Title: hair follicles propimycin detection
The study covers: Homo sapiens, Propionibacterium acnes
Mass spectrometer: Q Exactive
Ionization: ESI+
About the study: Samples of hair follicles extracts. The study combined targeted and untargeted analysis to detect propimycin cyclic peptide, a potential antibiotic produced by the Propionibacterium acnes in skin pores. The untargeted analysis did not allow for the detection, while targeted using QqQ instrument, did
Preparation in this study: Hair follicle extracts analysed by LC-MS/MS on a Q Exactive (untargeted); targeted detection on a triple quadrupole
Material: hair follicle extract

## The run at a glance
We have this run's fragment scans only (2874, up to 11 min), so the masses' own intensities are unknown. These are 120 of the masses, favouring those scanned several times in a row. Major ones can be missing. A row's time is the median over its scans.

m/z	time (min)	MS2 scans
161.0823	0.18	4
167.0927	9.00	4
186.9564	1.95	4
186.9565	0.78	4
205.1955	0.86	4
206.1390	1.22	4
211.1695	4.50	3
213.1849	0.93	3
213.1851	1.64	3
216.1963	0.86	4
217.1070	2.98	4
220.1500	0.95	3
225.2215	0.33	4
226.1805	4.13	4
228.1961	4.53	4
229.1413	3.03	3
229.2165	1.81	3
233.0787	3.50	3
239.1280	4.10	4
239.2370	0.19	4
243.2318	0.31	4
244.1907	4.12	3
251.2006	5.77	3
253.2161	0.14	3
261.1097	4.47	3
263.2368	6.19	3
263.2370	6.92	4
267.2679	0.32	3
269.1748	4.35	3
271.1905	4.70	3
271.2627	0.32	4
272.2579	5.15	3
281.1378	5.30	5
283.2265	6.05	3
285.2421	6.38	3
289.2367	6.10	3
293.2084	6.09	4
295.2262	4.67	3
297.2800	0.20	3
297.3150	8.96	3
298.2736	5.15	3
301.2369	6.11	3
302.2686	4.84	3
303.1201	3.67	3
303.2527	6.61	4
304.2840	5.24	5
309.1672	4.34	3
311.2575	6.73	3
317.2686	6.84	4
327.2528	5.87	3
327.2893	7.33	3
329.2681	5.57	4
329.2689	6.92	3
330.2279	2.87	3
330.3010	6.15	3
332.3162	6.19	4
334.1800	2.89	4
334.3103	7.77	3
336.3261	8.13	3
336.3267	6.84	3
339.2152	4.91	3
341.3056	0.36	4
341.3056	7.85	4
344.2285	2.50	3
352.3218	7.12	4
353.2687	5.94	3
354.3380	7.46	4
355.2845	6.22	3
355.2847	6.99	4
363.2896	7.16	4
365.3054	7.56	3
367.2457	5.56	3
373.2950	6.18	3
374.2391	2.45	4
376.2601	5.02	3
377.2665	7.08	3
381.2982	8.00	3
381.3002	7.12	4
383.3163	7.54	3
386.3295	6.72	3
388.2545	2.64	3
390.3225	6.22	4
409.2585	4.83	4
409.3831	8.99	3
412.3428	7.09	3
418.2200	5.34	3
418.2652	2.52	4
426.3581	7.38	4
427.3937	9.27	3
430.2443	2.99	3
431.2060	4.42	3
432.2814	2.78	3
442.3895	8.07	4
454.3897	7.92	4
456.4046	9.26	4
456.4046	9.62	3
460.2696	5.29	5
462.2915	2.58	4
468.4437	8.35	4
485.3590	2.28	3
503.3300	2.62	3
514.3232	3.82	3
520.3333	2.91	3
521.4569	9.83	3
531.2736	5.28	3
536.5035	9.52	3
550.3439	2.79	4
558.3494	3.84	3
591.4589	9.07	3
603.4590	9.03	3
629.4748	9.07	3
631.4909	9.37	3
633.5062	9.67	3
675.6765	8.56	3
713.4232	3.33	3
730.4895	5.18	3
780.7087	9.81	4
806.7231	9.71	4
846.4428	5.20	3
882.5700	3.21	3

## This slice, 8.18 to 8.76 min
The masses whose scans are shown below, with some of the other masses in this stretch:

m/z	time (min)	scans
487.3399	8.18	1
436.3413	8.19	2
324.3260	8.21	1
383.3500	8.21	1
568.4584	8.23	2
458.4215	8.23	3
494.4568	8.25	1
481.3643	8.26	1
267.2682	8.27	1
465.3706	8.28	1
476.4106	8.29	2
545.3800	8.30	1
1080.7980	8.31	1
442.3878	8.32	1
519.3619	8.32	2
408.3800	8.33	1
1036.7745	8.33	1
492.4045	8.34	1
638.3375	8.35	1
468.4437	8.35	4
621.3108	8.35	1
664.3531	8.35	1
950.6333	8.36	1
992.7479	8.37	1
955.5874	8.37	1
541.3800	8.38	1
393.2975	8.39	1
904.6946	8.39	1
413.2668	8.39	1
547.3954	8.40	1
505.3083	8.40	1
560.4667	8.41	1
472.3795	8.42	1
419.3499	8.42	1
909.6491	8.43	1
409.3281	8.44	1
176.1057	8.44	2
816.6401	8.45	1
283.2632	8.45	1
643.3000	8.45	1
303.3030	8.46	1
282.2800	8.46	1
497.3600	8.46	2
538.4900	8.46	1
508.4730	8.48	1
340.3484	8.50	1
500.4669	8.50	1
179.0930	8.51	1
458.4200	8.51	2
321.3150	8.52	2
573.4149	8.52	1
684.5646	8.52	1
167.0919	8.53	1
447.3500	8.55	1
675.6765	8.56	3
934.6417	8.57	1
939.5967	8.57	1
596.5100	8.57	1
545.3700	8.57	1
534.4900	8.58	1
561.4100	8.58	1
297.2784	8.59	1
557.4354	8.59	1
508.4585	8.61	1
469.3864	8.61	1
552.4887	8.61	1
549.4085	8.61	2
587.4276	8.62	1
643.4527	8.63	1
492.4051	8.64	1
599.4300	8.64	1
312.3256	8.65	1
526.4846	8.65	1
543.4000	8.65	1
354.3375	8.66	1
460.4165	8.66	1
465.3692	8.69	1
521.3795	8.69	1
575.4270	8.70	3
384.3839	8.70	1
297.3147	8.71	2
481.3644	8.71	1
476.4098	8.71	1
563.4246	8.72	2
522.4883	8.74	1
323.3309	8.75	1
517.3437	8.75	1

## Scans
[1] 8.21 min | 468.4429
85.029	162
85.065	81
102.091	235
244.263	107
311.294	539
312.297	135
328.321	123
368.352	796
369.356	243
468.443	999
Tentatively CCCCCCCCCCCCCCCCCC(=O)OCCN1C(C)(C)CC(O)CC1(C)C or a related isomer (C29H57NO3, [M+H]+). Confidence 0.60. Likely class: Fatty Acyls.
Peak formulas, by exact mass:
  85.029: C4H5O2+
  85.065: C5H9O+
  102.091: C5H12NO+
  244.263: C15H34NO+
  311.294: C20H39O2+ loss of C9H19NO
  328.321: C20H42NO2+ loss of C9H16O
  368.352: C23H46NO2+ loss of C6H12O
  468.443: C29H58NO3+ (precursor)

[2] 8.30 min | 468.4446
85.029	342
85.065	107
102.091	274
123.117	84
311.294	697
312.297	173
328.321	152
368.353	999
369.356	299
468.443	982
Ion formula probably C29H58NO3+. Confidence 0.78.
Peak formulas, by exact mass:
  85.029: C4H5O2+
  85.065: C5H9O+
  102.091: C5H12NO+
  311.294: C20H39O2+ loss of C9H19NO
  328.321: C20H42NO2+ loss of C9H16O
  368.353: C23H46NO2+ loss of C6H12O
  468.443: C29H58NO3+ (precursor)

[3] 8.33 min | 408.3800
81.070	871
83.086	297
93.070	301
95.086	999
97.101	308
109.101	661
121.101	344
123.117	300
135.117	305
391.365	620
Small ions: 109.101 C8H13+, 97.101 C7H13+, 95.086 C7H11+, 93.070 C7H9+, 83.086 C6H11+, 81.070 C6H9+.

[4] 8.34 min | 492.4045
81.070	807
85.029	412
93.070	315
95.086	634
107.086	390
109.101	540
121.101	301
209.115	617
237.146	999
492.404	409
C30H54NO4+; most likely C30H50O4 as [M+NH4]+. No structure assigned. Confidence 0.78. Likely class: Prenol lipids.
Ranked candidates for C30H50O4 [M+NH4]+:
  eichlerianic acid, C=C(C)C1CCC2(C)C(CCC3C(C4(C)CCC(C(C)(C)O)O4)CCC32C)C1(C)CCC(=O)O 0.34
  CC(C)=CCCC(C)=CCCC(C)=CCCC=C(C)CC=CC1(C)CCC(C(C)(C)OO)OO1 0.05
  C=C(C)C(=O)CCC(C)(O)C1CCC2(C)C1C(O)CC1C3(C)CCC(O)C(C)(C)C3CCC12C 0.05
  other 0.56
Peak formulas, by exact mass:
  81.070: C6H9+
  85.029: C4H5O2+
  93.070: C7H9+
  95.086: C7H11+
  107.086: C8H11+
  109.101: C8H13+
  492.404: C30H54NO4+ (precursor)

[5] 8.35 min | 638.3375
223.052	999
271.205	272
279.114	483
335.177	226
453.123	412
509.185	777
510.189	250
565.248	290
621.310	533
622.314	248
[M+NH4]+ of C33H50O7P2; best candidate, uncertain: CC(C)(C)c1ccc(OP2OCC3(CO2)COP(=O)(Oc2ccc(C(C)(C)C)cc2C(C)(C)C)OC3)c(C(C)(C)C)c1. Confidence 0.55.
Ranked candidates for C33H50O7P2 [M+NH4]+:
  CC(C)(C)c1ccc(OP2OCC3(CO2)COP(=O)(Oc2ccc(C(C)(C)C)cc2C(C)(C)C)OC3)c(C(C)(C)C)c1 0.55
  other 0.45
Peak formulas, by exact mass:
  223.052: C11H12O3P+
  271.205: C19H27O+
  279.114: C15H20O3P+
  453.123: C21H27O7P2+ loss of C12H27N
  509.185: C25H35O7P2+ loss of C8H19N
  565.248: C29H43O7P2+ loss of C4H11N
  621.310: C33H51O7P2+ loss of NH3

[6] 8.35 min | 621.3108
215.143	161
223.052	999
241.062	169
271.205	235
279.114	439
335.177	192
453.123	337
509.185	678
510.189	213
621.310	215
Appears at about the same time as scan 5, and together they fit one molecule, C33H50O7P2, as [M+NH4]+ there and [M+H]+ here. So this ion is probably C33H51O7P2+.
Peak formulas, by exact mass:
  215.143: C15H19O+
  223.052: C11H12O3P+
  241.062: C11H14O4P+
  271.205: C19H27O+
  279.114: C15H20O3P+
  453.123: C21H27O7P2+ loss of C12H24
  509.185: C25H35O7P2+ loss of C8H16
  621.310: C33H51O7P2+ (precursor)

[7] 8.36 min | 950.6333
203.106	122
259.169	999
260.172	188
Ion formula probably C56H88NO11+. Confidence 0.51.
Peak formulas, by exact mass:
  203.106: C13H15O2+
  259.169: C17H23O2+

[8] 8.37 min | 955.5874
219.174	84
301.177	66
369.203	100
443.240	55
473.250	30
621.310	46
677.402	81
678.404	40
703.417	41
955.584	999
Unknown.

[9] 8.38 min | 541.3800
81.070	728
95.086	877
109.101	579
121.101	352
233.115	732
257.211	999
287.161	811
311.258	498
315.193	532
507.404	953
Small ions: 109.101 C8H13+, 95.086 C7H11+, 81.070 C6H9+.

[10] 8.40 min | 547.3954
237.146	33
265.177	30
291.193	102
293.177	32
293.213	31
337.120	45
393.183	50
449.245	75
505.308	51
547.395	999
Not annotated.

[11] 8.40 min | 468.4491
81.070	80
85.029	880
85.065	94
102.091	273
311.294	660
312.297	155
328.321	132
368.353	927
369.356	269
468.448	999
Small ions: 85.029 C4H5O2+, 81.070 C6H9+.

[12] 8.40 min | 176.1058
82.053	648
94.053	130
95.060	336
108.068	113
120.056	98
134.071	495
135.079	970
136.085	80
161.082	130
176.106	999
Ion formula probably C11H14NO+. The call may need more than this one scan.

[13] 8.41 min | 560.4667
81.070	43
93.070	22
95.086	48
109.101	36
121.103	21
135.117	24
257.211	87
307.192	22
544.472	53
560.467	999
Ion formula probably C35H62NO4+. Confidence 0.55.
Peak formulas, by exact mass:
  81.070: C6H9+
  93.070: C7H9+
  95.086: C7H11+
  109.101: C8H13+
  257.211: C15H29O3+
  307.192: C18H27O4+
  560.467: C35H62NO4+ (precursor)

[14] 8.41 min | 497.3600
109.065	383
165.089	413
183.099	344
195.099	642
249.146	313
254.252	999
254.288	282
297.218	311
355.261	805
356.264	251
C30H50NaO4+; most likely C30H50O4 as [M+Na]+. No structure assigned. Confidence 0.90. Likely class: Prenol lipids.
Peak formulas, by exact mass:
  109.065: C7H9O+
  165.089: C8H14NaO2+
  183.099: C8H16NaO3+
  195.099: C9H16NaO3+
  249.146: C13H22NaO3+
  297.218: C19H30NaO+
  355.261: C22H36NaO2+ loss of C8H14O2

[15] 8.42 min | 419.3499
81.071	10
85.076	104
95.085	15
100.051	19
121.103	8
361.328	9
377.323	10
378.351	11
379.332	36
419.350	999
Small ions: 95.085 C7H11+, 85.076 C4H9N2+, 81.071 C6H9+.

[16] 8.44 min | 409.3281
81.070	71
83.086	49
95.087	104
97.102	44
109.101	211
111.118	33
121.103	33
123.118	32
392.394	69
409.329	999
A weak lead: MG 20:0, C23H46O4, [M+Na]+. This ion alone may not settle the call. Confidence 0.58.
Peak formulas, by exact mass:
  81.070: C6H9+
  83.086: C6H11+
  97.102: C7H13+
  109.101: C8H13+
  111.118: C8H15+
  409.329: C23H46NaO4+ (precursor)

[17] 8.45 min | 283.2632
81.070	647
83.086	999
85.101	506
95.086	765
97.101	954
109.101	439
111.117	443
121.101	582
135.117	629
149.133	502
C18H35O2+; most likely C18H34O2 as [M+H]+. No structure assigned. Confidence 0.87.
Peak formulas, by exact mass:
  81.070: C6H9+
  83.086: C6H11+
  85.101: C6H13+ loss of C12H22O2
  95.086: C7H11+ loss of C11H24O2
  97.101: C7H13+ loss of C11H22O2
  109.101: C8H13+ loss of C10H22O2
  111.117: C8H15+ loss of C10H20O2

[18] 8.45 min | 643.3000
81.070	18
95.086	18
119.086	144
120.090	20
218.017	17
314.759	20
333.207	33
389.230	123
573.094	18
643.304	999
Small ions: 119.086 C9H11+, 95.086 C7H11+, 81.070 C6H9+. Formula candidates: C35H44N2NaO8+, score 0.10.

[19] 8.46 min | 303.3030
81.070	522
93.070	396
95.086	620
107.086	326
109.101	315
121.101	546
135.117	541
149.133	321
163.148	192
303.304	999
The ion is C22H39+. Possibly formed in the source. Confidence 0.98.
Peak formulas, by exact mass:
  81.070: C6H9+
  93.070: C7H9+
  95.086: C7H11+
  107.086: C8H11+ loss of C14H28
  109.101: C8H13+ loss of C14H26
  163.148: C12H19+ loss of C10H20
  303.304: C22H39+ (precursor)

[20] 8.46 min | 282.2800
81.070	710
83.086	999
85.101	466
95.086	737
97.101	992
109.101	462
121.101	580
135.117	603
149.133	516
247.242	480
The ion is C18H36NO+. Confidence 0.97. Likely class: Fatty Acyls. Possibly formed in the source.
Peak formulas, by exact mass:
  81.070: C6H9+
  83.086: C6H11+ loss of C12H25NO
  85.101: C6H13+ loss of C12H23NO
  95.086: C7H11+ loss of C11H25NO
  97.101: C7H13+ loss of C11H23NO
  109.101: C8H13+ loss of C10H23NO
  247.242: C18H31+ loss of H2O + NH3

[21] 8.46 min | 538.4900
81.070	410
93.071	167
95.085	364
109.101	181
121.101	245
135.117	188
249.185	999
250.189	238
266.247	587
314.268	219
Small ions: 109.101 C8H13+, 95.085 C7H11+, 93.071 C7H9+, 81.070 C6H9+.

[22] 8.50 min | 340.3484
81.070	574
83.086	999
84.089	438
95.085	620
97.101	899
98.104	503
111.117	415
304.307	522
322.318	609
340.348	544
Small ions: 111.117 C8H15+, 97.101 C7H13+, 95.085 C7H11+, 83.086 C6H11+, 81.070 C6H9+.

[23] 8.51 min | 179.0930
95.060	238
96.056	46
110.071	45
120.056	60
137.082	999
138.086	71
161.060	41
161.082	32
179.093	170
C8H11N4O+; most likely C8H10N4O as [M+H]+. No structure assigned. Confidence 0.82.
Peak formulas, by exact mass:
  95.060: C5H7N2+ loss of C3H4N2O
  96.056: C4H6N3+ loss of C4H5NO
  110.071: C5H8N3+ loss of C3H3NO
  120.056: C6H6N3+ loss of C2H5NO
  137.082: C6H9N4+ loss of C2H2O
  179.093: C8H11N4O+ (precursor)

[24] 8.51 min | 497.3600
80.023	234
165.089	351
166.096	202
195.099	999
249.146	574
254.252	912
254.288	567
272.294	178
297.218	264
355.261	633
C30H50NaO4+; most likely C30H50O4 as [M+Na]+. No structure assigned. Confidence 0.89.
Peak formulas, by exact mass:
  165.089: C8H14NaO2+
  195.099: C9H16NaO3+
  249.146: C13H22NaO3+
  297.218: C19H30NaO+
  355.261: C22H36NaO2+ loss of C8H14O2

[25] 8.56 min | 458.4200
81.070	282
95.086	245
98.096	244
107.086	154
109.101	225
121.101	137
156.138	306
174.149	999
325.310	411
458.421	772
C27H56NO4+; most likely C27H55NO4 as [M+H]+. No structure assigned. Confidence 0.94.
Peak formulas, by exact mass:
  81.070: C6H9+
  95.086: C7H11+
  98.096: C6H12N+
  107.086: C8H11+
  109.101: C8H13+
  156.138: C9H18NO+
  174.149: C9H20NO2+
  325.310: C21H41O2+ loss of C6H15NO2
  458.421: C27H56NO4+ (precursor)

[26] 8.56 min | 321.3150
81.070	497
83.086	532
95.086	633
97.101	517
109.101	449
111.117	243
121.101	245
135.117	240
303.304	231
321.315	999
The ion is C22H41O+. Confidence 1.00.
Peak formulas, by exact mass:
  81.070: C6H9+
  83.086: C6H11+
  95.086: C7H11+
  97.101: C7H13+
  109.101: C8H13+
  111.117: C8H15+
  303.304: C22H39+ loss of H2O
  321.315: C22H41O+ (precursor)

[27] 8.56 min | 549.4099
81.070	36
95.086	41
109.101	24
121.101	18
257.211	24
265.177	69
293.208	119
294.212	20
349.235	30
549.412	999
Small ions: 109.101 C8H13+, 95.086 C7H11+, 81.070 C6H9+.

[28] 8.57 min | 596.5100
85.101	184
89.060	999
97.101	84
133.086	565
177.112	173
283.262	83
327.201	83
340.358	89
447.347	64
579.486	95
C32H70NO8+; most likely C32H66O8 as [M+NH4]+. No structure assigned. Confidence 0.95.
Ranked candidates for C32H66O8 [M+NH4]+:
  CCCCCCCCCCCCCCCCCCOCCOCCOCCOCCOCCOCCOCCO 0.51
  other 0.49
Peak formulas, by exact mass:
  85.101: C6H13+
  97.101: C7H13+
  283.262: C18H35O2+
  327.201: C14H31O8+
  579.486: C32H67O8+ loss of NH3

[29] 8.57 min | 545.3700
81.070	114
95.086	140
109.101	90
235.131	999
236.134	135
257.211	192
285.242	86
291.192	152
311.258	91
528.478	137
Small ions: 109.101 C8H13+, 95.086 C7H11+, 81.070 C6H9+.

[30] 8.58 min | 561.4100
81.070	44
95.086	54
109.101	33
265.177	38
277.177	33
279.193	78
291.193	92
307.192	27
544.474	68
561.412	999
Small ions: 109.101 C8H13+, 95.086 C7H11+, 81.070 C6H9+.

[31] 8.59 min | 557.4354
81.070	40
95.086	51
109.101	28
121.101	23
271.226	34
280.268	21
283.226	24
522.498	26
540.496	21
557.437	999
Ion formula probably C30H62NaO7+. This ion alone may not settle the call. Confidence 0.67.
Peak formulas, by exact mass:
  81.070: C6H9+
  95.086: C7H11+
  109.101: C8H13+
  271.226: C16H31O3+
  557.437: C30H62NaO7+ (precursor)

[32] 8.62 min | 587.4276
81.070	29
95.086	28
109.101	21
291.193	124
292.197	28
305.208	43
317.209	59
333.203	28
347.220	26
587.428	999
Small ions: 109.101 C8H13+, 95.086 C7H11+, 81.070 C6H9+. Formula candidates: C31H59N2O8+, score 0.22.

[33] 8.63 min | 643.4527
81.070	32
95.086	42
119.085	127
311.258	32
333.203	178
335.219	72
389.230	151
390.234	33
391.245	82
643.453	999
Small ions: 119.085 C9H11+, 95.086 C7H11+, 81.070 C6H9+.

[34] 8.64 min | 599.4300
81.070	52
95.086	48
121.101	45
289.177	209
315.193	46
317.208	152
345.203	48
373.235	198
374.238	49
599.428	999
Small ions: 95.086 C7H11+, 81.070 C6H9+.

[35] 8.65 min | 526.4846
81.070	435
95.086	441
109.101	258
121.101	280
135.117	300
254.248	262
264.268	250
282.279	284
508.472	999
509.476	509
The ion is C32H64NO4+. Confidence 0.96.
Peak formulas, by exact mass:
  81.070: C6H9+
  95.086: C7H11+
  109.101: C8H13+
  254.248: C16H32NO+
  264.268: C18H34N+
  282.279: C18H36NO+
  508.472: C32H62NO3+ loss of H2O

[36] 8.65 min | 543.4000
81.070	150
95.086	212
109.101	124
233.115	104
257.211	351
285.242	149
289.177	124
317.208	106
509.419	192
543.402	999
Small ions: 109.101 C8H13+, 95.086 C7H11+, 81.070 C6H9+.

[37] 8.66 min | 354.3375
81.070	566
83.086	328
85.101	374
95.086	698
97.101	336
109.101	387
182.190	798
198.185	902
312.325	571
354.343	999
Formula candidates: C22H44NO2+, score 0.63. If right, neutral C22H43NO2, [M+H]+. Assuming C22H44NO2+: fragment formulas: 312.325 C20H42NO+, 198.185 C12H24NO+, 182.190 C12H24N+, 109.101 C8H13+, 97.101 C7H13+, 95.086 C7H11+, 85.101 C6H13+, 83.086 C6H11+, 81.070 C6H9+.

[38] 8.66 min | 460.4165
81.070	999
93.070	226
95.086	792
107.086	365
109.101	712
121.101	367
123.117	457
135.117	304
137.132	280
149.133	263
C30H54NO2+; most likely C30H50O2 as [M+NH4]+. No structure assigned. Confidence 0.94. Likely class: Prenol lipids.
Ranked candidates for C30H50O2 [M+NH4]+:
  diepoxysqualene, CC(=CCCC=C(C)CCC=C(C)CCC1OC1(C)C)CCC=C(C)CCC1OC1(C)C 0.20
  CC(=CCCC=C(C)CCC1OC1(C)C)CCC=C(C)CCC=C(C)CCC1OC1(C)C 0.03
  other 0.77
Peak formulas, by exact mass:
  81.070: C6H9+
  93.070: C7H9+
  95.086: C7H11+
  107.086: C8H11+
  109.101: C8H13+
  137.132: C10H17+

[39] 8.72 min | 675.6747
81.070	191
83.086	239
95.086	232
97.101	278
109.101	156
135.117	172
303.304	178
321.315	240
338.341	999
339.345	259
A weak lead: FA 22:1 amide, C22H43NO, [2M+H]+. This ion alone may not settle the call. Confidence 0.75.
Peak formulas, by exact mass:
  81.070: C6H9+
  83.086: C6H11+
  95.086: C7H11+
  97.101: C7H13+
  109.101: C8H13+
  303.304: C22H39+
  321.315: C22H41O+
  338.341: C22H44NO+

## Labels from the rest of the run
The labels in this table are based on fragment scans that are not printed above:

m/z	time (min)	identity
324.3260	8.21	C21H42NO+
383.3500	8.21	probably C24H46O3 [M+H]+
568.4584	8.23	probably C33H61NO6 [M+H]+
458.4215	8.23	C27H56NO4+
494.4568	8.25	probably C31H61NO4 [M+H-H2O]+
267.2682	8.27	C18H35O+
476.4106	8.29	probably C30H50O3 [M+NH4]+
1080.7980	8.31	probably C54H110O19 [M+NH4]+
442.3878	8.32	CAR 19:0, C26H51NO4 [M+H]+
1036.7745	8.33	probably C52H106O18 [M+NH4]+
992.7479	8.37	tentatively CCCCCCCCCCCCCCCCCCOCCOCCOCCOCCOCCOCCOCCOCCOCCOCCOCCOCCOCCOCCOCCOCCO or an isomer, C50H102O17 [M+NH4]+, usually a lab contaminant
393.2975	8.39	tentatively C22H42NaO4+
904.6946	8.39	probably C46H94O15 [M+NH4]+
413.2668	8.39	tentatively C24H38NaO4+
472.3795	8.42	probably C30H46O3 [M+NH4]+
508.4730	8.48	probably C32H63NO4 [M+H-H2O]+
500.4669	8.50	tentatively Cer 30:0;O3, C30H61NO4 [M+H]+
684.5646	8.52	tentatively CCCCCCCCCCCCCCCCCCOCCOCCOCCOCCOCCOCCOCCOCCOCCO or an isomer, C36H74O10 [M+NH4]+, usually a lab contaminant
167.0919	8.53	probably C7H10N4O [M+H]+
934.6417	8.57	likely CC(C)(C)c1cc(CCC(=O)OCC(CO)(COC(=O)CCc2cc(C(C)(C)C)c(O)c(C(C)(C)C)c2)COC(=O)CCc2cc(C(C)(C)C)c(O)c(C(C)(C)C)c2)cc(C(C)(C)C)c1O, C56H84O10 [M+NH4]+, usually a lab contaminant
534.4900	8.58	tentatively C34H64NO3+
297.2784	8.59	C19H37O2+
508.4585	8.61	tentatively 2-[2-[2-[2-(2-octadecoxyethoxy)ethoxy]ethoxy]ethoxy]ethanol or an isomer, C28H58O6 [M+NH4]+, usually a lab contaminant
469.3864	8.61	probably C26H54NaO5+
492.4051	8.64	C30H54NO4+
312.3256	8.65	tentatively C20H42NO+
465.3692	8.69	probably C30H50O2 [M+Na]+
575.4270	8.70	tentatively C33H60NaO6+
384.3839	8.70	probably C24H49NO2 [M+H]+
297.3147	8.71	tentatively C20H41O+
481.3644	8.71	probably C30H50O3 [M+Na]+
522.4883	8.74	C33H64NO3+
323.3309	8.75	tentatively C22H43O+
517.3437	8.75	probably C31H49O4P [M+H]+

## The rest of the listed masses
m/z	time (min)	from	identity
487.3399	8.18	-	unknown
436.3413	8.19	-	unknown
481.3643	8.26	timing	probably [M+Na]+ of the molecule that gives 476.4106 (C30H50O3)
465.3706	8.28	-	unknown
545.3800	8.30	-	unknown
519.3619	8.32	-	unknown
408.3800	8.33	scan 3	unknown
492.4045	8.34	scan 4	probably C30H50O4 [M+NH4]+
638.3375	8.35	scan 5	tentatively CC(C)(C)c1ccc(OP2OCC3(CO2)COP(=O)(Oc2ccc(C(C)(C)C)cc2C(C)(C)C)OC3)c(C(C)(C)C)c1, C33H50O7P2 [M+NH4]+, usually a lab contaminant
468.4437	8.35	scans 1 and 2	tentatively CCCCCCCCCCCCCCCCCC(=O)OCCN1C(C)(C)CC(O)CC1(C)C or an isomer, C29H57NO3 [M+H]+, usually a lab contaminant
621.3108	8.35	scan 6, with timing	probably [M+H]+ of the molecule that gives 638.3375 (C33H50O7P2), usually a lab contaminant
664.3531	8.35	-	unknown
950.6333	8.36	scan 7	tentatively C56H88NO11+
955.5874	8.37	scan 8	unknown
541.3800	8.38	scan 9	unknown
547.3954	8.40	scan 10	unknown
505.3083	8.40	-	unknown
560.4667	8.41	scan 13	tentatively C35H62NO4+
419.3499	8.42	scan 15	unknown
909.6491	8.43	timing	probably [M+Na]+ of the molecule that gives 904.6946 (C46H94O15)
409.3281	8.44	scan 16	tentatively MG 20:0, C23H46O4 [M+Na]+
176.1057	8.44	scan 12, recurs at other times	tentatively C11H14NO+ (perhaps background, or a peak's tail)
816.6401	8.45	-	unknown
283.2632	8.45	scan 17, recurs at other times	probably C18H34O2 [M+H]+ (perhaps background, or a peak's tail)
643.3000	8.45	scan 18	unknown
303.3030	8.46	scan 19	C22H39+
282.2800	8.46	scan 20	C18H36NO+
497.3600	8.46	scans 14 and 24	probably C30H50O4 [M+Na]+
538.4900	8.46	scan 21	unknown
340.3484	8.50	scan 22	unknown
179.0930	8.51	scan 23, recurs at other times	probably C8H10N4O [M+H]+ (perhaps background, or a peak's tail)
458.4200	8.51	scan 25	probably C27H55NO4 [M+H]+
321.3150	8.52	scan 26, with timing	probably [M+H-NH3]+ of the molecule that gives 675.6765 (tentatively FA 22:1 amide), usually a lab contaminant
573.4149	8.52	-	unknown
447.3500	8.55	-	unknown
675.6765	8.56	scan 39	tentatively FA 22:1 amide, C22H43NO [2M+H]+, usually a lab contaminant
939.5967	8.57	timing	probably [M+Na]+ of the molecule that gives 934.6417 (C56H84O10), usually a lab contaminant
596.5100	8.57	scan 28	probably C32H66O8 [M+NH4]+
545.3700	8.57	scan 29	unknown
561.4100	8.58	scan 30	unknown
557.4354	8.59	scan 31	tentatively C30H62NaO7+
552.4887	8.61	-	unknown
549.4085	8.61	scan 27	unknown
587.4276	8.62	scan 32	unknown
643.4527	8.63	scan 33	unknown
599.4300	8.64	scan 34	unknown
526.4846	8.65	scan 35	C32H64NO4+
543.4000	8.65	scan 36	unknown
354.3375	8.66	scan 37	unknown
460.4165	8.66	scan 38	probably C30H50O2 [M+NH4]+
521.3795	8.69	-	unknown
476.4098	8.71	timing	probably [M+NH4]+ of the molecule that gives 481.3644 (C30H50O3)
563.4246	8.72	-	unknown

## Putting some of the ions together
- At 8.29 min, 2 masses probably come from one molecule, C30H50O3: 476.4106 [M+NH4]+ and 481.3643 [M+Na]+.
- At 8.35 min, 2 masses probably come from one molecule, tentatively CC(C)(C)c1ccc(OP2OCC3(CO2)COP(=O)(Oc2ccc(C(C)(C)C)cc2C(C)(C)C)OC3)c(C(C)(C)C)c1 (C33H50O7P2), usually a lab contaminant: 638.3375 [M+NH4]+ and 621.3108 [M+H]+.
- At 8.39 min, 2 masses probably come from one molecule, C46H94O15: 904.6946 [M+NH4]+ and 909.6491 [M+Na]+.
- At 8.56 min, 2 masses probably come from one molecule, tentatively FA 22:1 amide (C22H43NO), usually a lab contaminant: 675.6765 [2M+H]+ and 321.3150 [M+H-NH3]+.
- At 8.57 min, 2 masses probably come from one molecule, likely CC(C)(C)c1cc(CCC(=O)OCC(CO)(COC(=O)CCc2cc(C(C)(C)C)c(O)c(C(C)(C)C)c2)COC(=O)CCc2cc(C(C)(C)C)c(O)c(C(C)(C)C)c2)cc(C(C)(C)C)c1O (C56H84O10), usually a lab contaminant: 934.6417 [M+NH4]+ and 939.5967 [M+Na]+.
- At 8.71 min, 2 masses probably come from one molecule, C30H50O3: 481.3644 [M+Na]+ and 476.4098 [M+NH4]+.